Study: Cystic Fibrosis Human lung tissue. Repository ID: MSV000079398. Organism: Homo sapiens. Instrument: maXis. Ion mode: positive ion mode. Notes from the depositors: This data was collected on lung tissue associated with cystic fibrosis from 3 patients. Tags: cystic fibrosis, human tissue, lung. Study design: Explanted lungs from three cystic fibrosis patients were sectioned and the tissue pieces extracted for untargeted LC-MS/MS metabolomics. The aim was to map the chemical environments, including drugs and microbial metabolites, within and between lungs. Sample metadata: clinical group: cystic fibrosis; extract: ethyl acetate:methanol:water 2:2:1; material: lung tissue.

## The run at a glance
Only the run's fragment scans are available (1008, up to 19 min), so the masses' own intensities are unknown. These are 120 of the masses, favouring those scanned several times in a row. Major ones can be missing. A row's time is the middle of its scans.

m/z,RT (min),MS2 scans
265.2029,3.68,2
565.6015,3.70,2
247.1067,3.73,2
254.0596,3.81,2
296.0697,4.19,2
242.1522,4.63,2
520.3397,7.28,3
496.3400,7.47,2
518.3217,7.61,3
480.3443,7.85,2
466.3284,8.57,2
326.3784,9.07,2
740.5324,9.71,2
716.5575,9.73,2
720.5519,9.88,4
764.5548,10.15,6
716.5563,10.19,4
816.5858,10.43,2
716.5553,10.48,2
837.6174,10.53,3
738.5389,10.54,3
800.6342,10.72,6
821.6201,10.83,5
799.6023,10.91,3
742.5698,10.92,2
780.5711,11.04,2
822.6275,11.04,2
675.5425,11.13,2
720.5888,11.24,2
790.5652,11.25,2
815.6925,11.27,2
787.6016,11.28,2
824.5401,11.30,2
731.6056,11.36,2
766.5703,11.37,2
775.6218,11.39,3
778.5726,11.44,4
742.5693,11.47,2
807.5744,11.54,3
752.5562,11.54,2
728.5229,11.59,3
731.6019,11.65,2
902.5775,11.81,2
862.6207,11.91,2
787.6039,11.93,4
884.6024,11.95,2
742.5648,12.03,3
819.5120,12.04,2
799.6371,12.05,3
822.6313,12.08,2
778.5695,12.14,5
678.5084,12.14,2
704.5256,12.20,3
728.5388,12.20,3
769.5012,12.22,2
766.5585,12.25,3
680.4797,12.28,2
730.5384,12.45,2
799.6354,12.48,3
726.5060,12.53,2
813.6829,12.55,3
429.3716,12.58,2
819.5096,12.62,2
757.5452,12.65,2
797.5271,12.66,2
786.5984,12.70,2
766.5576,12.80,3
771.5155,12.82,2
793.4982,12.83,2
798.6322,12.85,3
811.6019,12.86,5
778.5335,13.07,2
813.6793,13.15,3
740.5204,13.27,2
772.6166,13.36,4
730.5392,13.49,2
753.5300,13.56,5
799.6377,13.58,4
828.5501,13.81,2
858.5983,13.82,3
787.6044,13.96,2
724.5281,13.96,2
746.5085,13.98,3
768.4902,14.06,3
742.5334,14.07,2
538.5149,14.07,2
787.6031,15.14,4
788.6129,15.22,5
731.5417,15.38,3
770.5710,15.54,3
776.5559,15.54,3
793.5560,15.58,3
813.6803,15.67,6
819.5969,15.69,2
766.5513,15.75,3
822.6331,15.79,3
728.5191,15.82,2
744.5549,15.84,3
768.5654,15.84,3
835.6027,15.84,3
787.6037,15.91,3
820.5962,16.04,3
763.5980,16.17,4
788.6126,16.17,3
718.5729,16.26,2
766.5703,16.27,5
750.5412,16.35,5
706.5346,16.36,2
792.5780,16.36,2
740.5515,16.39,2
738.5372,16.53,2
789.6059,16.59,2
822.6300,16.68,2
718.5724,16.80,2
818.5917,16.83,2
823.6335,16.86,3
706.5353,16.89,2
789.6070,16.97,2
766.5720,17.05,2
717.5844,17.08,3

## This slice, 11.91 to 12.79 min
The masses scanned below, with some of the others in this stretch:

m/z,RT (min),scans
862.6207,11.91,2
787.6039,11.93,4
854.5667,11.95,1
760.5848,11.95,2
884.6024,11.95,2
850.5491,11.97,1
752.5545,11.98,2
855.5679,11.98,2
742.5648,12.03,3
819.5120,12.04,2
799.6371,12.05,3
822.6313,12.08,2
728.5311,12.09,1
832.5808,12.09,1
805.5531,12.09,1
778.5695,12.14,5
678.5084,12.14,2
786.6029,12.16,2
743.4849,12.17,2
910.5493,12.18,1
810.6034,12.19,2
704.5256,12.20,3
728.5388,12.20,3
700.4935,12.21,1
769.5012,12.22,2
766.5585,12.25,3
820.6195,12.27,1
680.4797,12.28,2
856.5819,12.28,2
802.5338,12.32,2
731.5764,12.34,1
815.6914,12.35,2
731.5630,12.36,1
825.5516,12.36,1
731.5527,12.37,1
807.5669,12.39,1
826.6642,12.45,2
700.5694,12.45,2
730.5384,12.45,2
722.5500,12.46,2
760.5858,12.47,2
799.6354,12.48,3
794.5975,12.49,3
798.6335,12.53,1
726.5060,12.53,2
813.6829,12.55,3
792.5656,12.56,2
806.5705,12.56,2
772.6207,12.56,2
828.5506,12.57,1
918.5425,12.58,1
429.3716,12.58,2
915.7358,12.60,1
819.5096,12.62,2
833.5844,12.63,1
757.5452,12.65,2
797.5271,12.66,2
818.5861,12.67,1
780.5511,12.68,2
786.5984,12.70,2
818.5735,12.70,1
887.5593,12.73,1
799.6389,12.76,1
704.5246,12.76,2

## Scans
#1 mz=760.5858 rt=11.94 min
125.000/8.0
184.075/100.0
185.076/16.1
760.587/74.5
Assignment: PC 34:1, C42H82NO8P, [M+H]+; phosphatidylcholine by its class-specific fragments. Sum composition; the individual chains are not resolved.

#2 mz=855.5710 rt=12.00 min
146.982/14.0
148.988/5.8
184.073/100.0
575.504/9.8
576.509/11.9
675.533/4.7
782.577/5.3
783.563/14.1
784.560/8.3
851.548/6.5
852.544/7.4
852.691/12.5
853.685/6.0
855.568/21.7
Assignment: Likely the lipid PC 42:10 (C50H80NO8P, [M+H]+). What was isolated is the M+1 isotope of that ion.

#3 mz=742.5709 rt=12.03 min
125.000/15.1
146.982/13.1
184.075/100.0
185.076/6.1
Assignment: C42H81NO7P+; most likely C42H80NO7P as [M+H]+. No structure assigned.

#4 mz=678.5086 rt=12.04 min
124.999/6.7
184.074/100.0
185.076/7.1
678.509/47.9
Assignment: phosphatidylcholine; PC 28:0; C36H72NO8P; [M+H]+.

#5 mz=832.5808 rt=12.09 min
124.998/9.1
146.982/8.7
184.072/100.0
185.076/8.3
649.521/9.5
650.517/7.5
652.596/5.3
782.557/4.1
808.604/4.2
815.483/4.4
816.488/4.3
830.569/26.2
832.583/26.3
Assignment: C48H83NO8P+; most likely C48H82NO8P as [M+H]+. No structure assigned. This scan alone may not settle the call.
Annotated peaks:
- 649.521: C43H69O4+ loss of C5H14NO4P
- 832.583: C48H83NO8P+ precursor

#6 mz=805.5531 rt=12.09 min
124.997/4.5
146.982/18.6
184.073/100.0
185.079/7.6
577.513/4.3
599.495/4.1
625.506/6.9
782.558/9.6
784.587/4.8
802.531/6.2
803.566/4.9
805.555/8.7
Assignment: Ion formula probably C46H79NO8P+. What was isolated is the M+1 isotope of that ion.

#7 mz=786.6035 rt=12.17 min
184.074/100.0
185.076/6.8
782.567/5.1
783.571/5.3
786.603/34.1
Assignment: The ion is C44H85NO8P+.

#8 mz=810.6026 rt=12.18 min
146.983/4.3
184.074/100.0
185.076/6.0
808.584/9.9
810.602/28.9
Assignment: C46H85NO8P+; most likely C46H84NO8P as [M+H]+. No structure assigned. Likely class: Glycerophospholipids.

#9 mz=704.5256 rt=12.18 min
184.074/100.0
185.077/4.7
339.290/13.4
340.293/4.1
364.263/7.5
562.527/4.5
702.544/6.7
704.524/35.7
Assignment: C38H75NO8P+; most likely C38H74NO8P as [M+H]+. No structure assigned.
Annotated peaks:
- 339.290: C21H39O3+
- 704.524: C38H75NO8P+ precursor

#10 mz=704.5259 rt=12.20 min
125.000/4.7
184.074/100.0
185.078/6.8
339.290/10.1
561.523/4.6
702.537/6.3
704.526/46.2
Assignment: C38H75NO8P+; most likely C38H74NO8P as [M+H]+. No structure assigned. Likely class: Glycerophospholipids.
Annotated peaks:
- 339.290: C21H39O3+
- 561.523: C37H69O3+ loss of CH6NO5P
- 704.526: C38H75NO8P+ precursor

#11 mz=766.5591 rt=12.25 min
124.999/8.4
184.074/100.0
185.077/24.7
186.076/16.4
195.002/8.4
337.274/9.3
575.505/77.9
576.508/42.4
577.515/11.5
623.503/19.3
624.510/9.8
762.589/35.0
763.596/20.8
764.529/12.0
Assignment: Ion formula probably C40H81NO10P+. This scan alone may not settle the call.
Annotated peaks:
- 337.274: C21H37O3+
- 575.505: C37H67O4+
- 576.508: C33H71NO4P+ loss of C7H10O6
- 577.515: C37H69O4+
- 624.510: C37H71NO4P+

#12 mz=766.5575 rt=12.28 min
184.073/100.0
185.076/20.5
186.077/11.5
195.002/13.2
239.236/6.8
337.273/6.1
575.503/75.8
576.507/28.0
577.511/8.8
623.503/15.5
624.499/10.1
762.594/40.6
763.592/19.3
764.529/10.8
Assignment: Ion formula probably C40H81NO10P+. This scan alone may not settle the call.
Annotated peaks:
- 239.236: C16H31O+
- 337.273: C21H37O3+
- 575.503: C37H67O4+

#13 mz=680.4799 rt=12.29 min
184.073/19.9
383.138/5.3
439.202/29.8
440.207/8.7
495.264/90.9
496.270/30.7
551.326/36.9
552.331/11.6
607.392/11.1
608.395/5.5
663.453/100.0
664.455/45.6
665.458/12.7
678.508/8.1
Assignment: Likely Tris(2,4-di-tert-butylphenyl)phosphate, CC(C)(C)c1ccc(OP(=O)(Oc2ccc(C(C)(C)C)cc2C(C)(C)C)Oc2ccc(C(C)(C)C)cc2C(C)(C)C)c(C(C)(C)C)c1 (C42H63O4P, [M+NH4]+).
Ranked candidates for C42H63O4P [M+NH4]+:
- Tris(2,4-di-tert-butylphenyl)phosphate, CC(C)(C)c1ccc(OP(=O)(Oc2ccc(C(C)(C)C)cc2C(C)(C)C)Oc2ccc(C(C)(C)C)cc2C(C)(C)C)c(C(C)(C)C)c1: 78%
- something else: 22%
Annotated peaks:
- 383.138: C22H24O4P+
- 439.202: C26H32O4P+
- 495.264: C30H40O4P+ loss of C12H27N
- 551.326: C34H48O4P+ loss of C8H19N
- 607.392: C38H56O4P+ loss of C4H11N
- 663.453: C42H64O4P+ loss of NH3

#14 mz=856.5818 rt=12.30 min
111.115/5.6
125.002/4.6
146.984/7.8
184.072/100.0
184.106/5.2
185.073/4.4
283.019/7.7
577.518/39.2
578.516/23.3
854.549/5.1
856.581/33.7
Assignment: C50H83NO8P+; most likely C50H82NO8P as [M+H]+. No structure assigned.
Annotated peaks:
- 577.518: C37H69O4+
- 578.516: C36H68NO4+
- 856.581: C50H83NO8P+ precursor

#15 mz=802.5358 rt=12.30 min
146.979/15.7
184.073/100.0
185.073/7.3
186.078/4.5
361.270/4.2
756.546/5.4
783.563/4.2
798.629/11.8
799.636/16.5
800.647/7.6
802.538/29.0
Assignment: Ion formula probably C46H77NO8P+.

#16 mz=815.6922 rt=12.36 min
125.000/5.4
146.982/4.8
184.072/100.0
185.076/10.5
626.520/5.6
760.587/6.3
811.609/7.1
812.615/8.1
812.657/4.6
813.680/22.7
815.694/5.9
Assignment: Tentatively the lipid SM 42:2;O2 (C47H93N2O6P, [M+H]+). What was isolated is the M+2 isotope of that ion.

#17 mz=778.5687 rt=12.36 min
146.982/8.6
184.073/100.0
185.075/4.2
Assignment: Ion formula probably C45H81NO7P+.

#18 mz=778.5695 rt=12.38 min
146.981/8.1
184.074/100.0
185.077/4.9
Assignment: C45H81NO7P+; most likely C45H80NO7P as [M+H]+. No structure assigned.

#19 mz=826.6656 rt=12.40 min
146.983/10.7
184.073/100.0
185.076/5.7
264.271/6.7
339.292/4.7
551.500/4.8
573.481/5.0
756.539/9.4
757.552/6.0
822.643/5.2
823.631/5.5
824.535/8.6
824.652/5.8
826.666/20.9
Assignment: C48H93NO7P+; most likely C48H92NO7P as [M+H]+. No structure assigned. This scan alone may not settle the call.
Annotated peaks:
- 551.500: C35H67O4+
- 826.666: C48H93NO7P+ precursor

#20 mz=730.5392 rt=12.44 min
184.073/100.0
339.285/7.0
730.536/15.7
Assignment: [M+H]+ of PC 32:2, C40H76NO8P (rule-based lipid annotation). Sum composition; the individual chains are not resolved.

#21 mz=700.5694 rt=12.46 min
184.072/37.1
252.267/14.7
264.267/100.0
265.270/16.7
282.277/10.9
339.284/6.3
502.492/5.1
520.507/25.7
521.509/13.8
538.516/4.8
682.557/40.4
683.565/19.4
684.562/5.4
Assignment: HexCer 18:1;O2/16:0, C40H77NO8, [M+H]+; hexosylceramide by its class-specific fragments.
Annotated peaks:
- 252.267: C17H34N+
- 264.267: C18H34N+
- 282.277: C18H36NO+
- 520.507: C34H66NO2+ loss of C6H12O6
- 521.509: C38H65+
- 538.516: C34H68NO3+ loss of C6H10O5
- 682.557: C40H76NO7+ loss of H2O

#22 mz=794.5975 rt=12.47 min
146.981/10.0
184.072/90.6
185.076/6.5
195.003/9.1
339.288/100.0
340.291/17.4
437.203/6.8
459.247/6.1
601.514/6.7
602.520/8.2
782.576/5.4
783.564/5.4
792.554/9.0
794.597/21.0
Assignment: C46H85NO7P+; most likely C46H84NO7P as [M+H]+. No structure assigned. This scan alone may not settle the call.
Annotated peaks:
- 339.288: C21H39O3+
- 459.247: C23H40O7P+
- 601.514: C39H69O4+ loss of C7H16NO3P
- 794.597: C46H85NO7P+ precursor

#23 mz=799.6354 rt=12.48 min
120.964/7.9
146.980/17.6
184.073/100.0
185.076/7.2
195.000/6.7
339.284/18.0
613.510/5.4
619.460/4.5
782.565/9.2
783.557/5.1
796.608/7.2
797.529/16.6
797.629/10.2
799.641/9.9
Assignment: Tentatively the lipid PC O-38:3 (C46H88NO7P, [M+H]+). What was isolated is the M+1 isotope of that ion.

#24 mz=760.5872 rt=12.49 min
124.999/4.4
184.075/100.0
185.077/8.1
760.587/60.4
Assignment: C42H83NO8P+; most likely C42H82NO8P as [M+H]+. No structure assigned. Likely class: Glycerophospholipids.

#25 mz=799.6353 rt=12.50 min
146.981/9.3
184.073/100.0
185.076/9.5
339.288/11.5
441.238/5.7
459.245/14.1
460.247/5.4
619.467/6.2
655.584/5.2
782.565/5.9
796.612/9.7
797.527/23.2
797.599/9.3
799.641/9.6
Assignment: Tentatively the lipid PC O-38:3 (C46H88NO7P, [M+H]+). What was isolated is the M+1 isotope of that ion.

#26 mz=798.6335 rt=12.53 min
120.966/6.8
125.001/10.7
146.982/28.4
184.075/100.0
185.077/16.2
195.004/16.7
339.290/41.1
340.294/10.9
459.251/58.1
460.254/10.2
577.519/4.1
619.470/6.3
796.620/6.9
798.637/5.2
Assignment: Likely the lipid PC O-38:3 (C46H88NO7P, [M+H]+).
Annotated peaks:
- 195.004: C5H8O6P+
- 339.290: C21H39O3+
- 459.251: C23H40O7P+
- 577.519: C37H69O4+
- 619.470: C34H68O7P+ loss of C12H21N
- 798.637: C46H89NO7P+ precursor

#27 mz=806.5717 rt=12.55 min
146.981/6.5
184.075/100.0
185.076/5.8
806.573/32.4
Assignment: C46H81NO8P+; most likely C46H80NO8P as [M+H]+. No structure assigned.

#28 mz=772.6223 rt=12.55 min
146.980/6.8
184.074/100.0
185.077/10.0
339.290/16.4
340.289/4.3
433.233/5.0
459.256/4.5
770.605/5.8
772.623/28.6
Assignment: C44H87NO7P+; most likely C44H86NO7P as [M+H]+. No structure assigned. Likely class: Glycerophospholipids.
Annotated peaks:
- 339.290: C21H39O3+
- 433.233: C21H38O7P+
- 772.623: C44H87NO7P+ precursor

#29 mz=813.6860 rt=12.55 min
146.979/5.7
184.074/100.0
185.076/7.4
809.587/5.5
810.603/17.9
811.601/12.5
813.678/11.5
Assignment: C47H94N2O6P+; most likely C47H93N2O6P as [M+H]+. No structure assigned. Likely class: Sphingolipids.

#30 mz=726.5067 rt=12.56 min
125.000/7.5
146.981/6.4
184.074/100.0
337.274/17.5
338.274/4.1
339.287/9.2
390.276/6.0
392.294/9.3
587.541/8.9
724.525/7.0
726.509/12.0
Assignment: Likely the lipid PC 32:4 (C40H72NO8P, [M+H]+).
Annotated peaks:
- 337.274: C21H37O3+
- 339.287: C21H39O3+
- 587.541: C39H71O3+ loss of CH2NO5P
- 726.509: C40H73NO8P+ precursor

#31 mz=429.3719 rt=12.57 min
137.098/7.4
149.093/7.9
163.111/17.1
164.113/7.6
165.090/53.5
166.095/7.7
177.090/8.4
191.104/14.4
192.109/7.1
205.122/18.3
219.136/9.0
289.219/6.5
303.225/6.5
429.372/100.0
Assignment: The ion is C29H49O2+. This scan alone may not settle the call.
Annotated peaks:
- 163.111: C11H15O+
- 165.090: C10H13O2+
- 177.090: C11H13O2+
- 205.122: C13H17O2+
- 219.136: C14H19O2+
- 429.372: C29H49O2+ precursor

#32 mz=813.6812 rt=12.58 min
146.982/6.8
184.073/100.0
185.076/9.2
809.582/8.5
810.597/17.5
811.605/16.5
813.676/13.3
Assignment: C47H94N2O6P+; most likely C47H93N2O6P as [M+H]+. No structure assigned.

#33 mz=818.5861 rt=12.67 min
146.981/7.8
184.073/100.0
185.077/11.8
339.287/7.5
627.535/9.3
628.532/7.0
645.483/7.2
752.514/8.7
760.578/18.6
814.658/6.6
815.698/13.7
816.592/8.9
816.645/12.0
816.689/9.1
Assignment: Tentatively the lipid PC 36:2;O2 (C44H84NO10P, [M+H]+).
Annotated peaks:
- 339.287: C21H39O3+
- 627.535: C41H71O4+
- 645.483: C36H70O7P+ loss of C8H15NO3
- 752.514: C42H75NO8P+
- 760.578: C42H83NO8P+ loss of C2H2O2

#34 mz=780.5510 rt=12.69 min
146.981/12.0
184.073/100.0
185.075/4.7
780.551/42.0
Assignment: C44H79NO8P+; most likely C44H78NO8P as [M+H]+. No structure assigned.

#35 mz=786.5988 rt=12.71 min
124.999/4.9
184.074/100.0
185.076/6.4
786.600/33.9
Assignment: The ion is C44H85NO8P+.

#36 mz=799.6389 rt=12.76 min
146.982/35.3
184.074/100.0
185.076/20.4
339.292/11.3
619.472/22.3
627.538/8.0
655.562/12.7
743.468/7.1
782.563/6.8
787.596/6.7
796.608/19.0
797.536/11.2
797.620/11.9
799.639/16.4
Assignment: Tentatively the lipid PC O-38:3 (C46H88NO7P, [M+H]+). What was isolated is the M+1 isotope of that ion.

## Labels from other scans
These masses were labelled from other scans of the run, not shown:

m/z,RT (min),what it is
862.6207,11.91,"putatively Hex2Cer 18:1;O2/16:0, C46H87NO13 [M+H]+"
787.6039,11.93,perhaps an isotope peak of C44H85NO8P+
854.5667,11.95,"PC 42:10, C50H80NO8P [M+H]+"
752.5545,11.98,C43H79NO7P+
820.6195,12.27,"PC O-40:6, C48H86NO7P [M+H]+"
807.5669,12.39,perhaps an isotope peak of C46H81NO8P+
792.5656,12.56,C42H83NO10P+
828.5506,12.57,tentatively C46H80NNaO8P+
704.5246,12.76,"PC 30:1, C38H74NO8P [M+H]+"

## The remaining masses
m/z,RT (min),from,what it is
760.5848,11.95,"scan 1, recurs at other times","PC 34:1, C42H82NO8P [M+H]+ (perhaps background, or a peak's tail)"
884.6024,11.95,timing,probably [M+Na]+ of the molecule that gives 862.6207 (putatively Hex2Cer 18:1;O2/16:0)
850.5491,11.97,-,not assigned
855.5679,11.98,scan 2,perhaps an isotope peak of C50H81NO8P+
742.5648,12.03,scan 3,probably C42H80NO7P [M+H]+
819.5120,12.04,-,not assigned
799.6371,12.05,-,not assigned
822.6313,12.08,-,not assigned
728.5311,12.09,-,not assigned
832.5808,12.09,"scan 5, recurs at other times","probably C48H82NO8P [M+H]+ (perhaps background, or a peak's tail)"
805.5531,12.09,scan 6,perhaps an isotope peak of C46H79NO8P+
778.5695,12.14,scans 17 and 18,probably C45H80NO7P [M+H]+
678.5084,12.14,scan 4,"PC 28:0, C36H72NO8P [M+H]+"
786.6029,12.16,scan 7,C44H85NO8P+
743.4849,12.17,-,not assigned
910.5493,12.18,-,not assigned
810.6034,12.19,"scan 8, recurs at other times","probably C46H84NO8P [M+H]+ (perhaps background, or a peak's tail)"
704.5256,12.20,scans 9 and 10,probably C38H74NO8P [M+H]+
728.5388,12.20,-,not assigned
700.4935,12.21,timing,probably [M+Na]+ of the molecule that gives 678.5084 (PC 28:0)
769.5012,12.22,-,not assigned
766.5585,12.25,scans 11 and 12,tentatively C40H81NO10P+
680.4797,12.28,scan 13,"likely Tris(2,4-di-tert-butylphenyl)phosphate, C42H63O4P [M+NH4]+, usually a lab contaminant"
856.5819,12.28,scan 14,probably C50H82NO8P [M+H]+
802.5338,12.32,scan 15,tentatively C46H77NO8P+
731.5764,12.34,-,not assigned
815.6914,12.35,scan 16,perhaps an isotope peak of C47H94N2O6P+
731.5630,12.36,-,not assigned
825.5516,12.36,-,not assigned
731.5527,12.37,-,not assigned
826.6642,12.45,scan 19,probably C48H92NO7P [M+H]+
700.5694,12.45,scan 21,"HexCer 18:1;O2/16:0, C40H77NO8 [M+H]+"
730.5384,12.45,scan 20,"PC 32:2, C40H76NO8P [M+H]+"
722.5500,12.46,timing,probably [M+Na]+ of the molecule that gives 700.5694 (HexCer 18:1;O2/16:0)
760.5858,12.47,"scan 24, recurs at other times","probably C42H82NO8P [M+H]+ (perhaps background, or a peak's tail)"
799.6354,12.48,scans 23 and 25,perhaps an isotope peak of C46H89NO7P+
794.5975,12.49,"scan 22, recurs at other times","probably C46H84NO7P [M+H]+ (perhaps background, or a peak's tail)"
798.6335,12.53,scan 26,"likely PC O-38:3, C46H88NO7P [M+H]+"
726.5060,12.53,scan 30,"likely PC 32:4, C40H72NO8P [M+H]+"
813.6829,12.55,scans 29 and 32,probably C47H93N2O6P [M+H]+
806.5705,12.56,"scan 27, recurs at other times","probably C46H80NO8P [M+H]+ (perhaps background, or a peak's tail)"
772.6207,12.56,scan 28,probably C44H86NO7P [M+H]+
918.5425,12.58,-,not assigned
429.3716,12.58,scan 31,probably C29H49O2+
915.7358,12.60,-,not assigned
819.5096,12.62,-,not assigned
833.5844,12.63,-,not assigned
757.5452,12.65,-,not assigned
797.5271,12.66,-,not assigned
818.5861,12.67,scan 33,"tentatively PC 36:2;O2, C44H84NO10P [M+H]+"
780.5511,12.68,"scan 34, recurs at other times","probably C44H78NO8P [M+H]+ (perhaps background, or a peak's tail)"
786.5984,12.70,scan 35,C44H85NO8P+
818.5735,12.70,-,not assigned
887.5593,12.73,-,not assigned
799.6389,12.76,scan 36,perhaps an isotope peak of C46H89NO7P+

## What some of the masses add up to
- At 11.91 min, 2 masses probably come from one molecule, putatively Hex2Cer 18:1;O2/16:0 (C46H87NO13): 862.6207 [M+H]+ and 884.6024 [M+Na]+.
- At 12.14 min, 2 masses probably come from one molecule, PC 28:0 (C36H72NO8P): 678.5084 [M+H]+ and 700.4935 [M+Na]+.
- At 12.45 min, 2 masses probably come from one molecule, HexCer 18:1;O2/16:0 (C40H77NO8): 700.5694 [M+H]+ and 722.5500 [M+Na]+.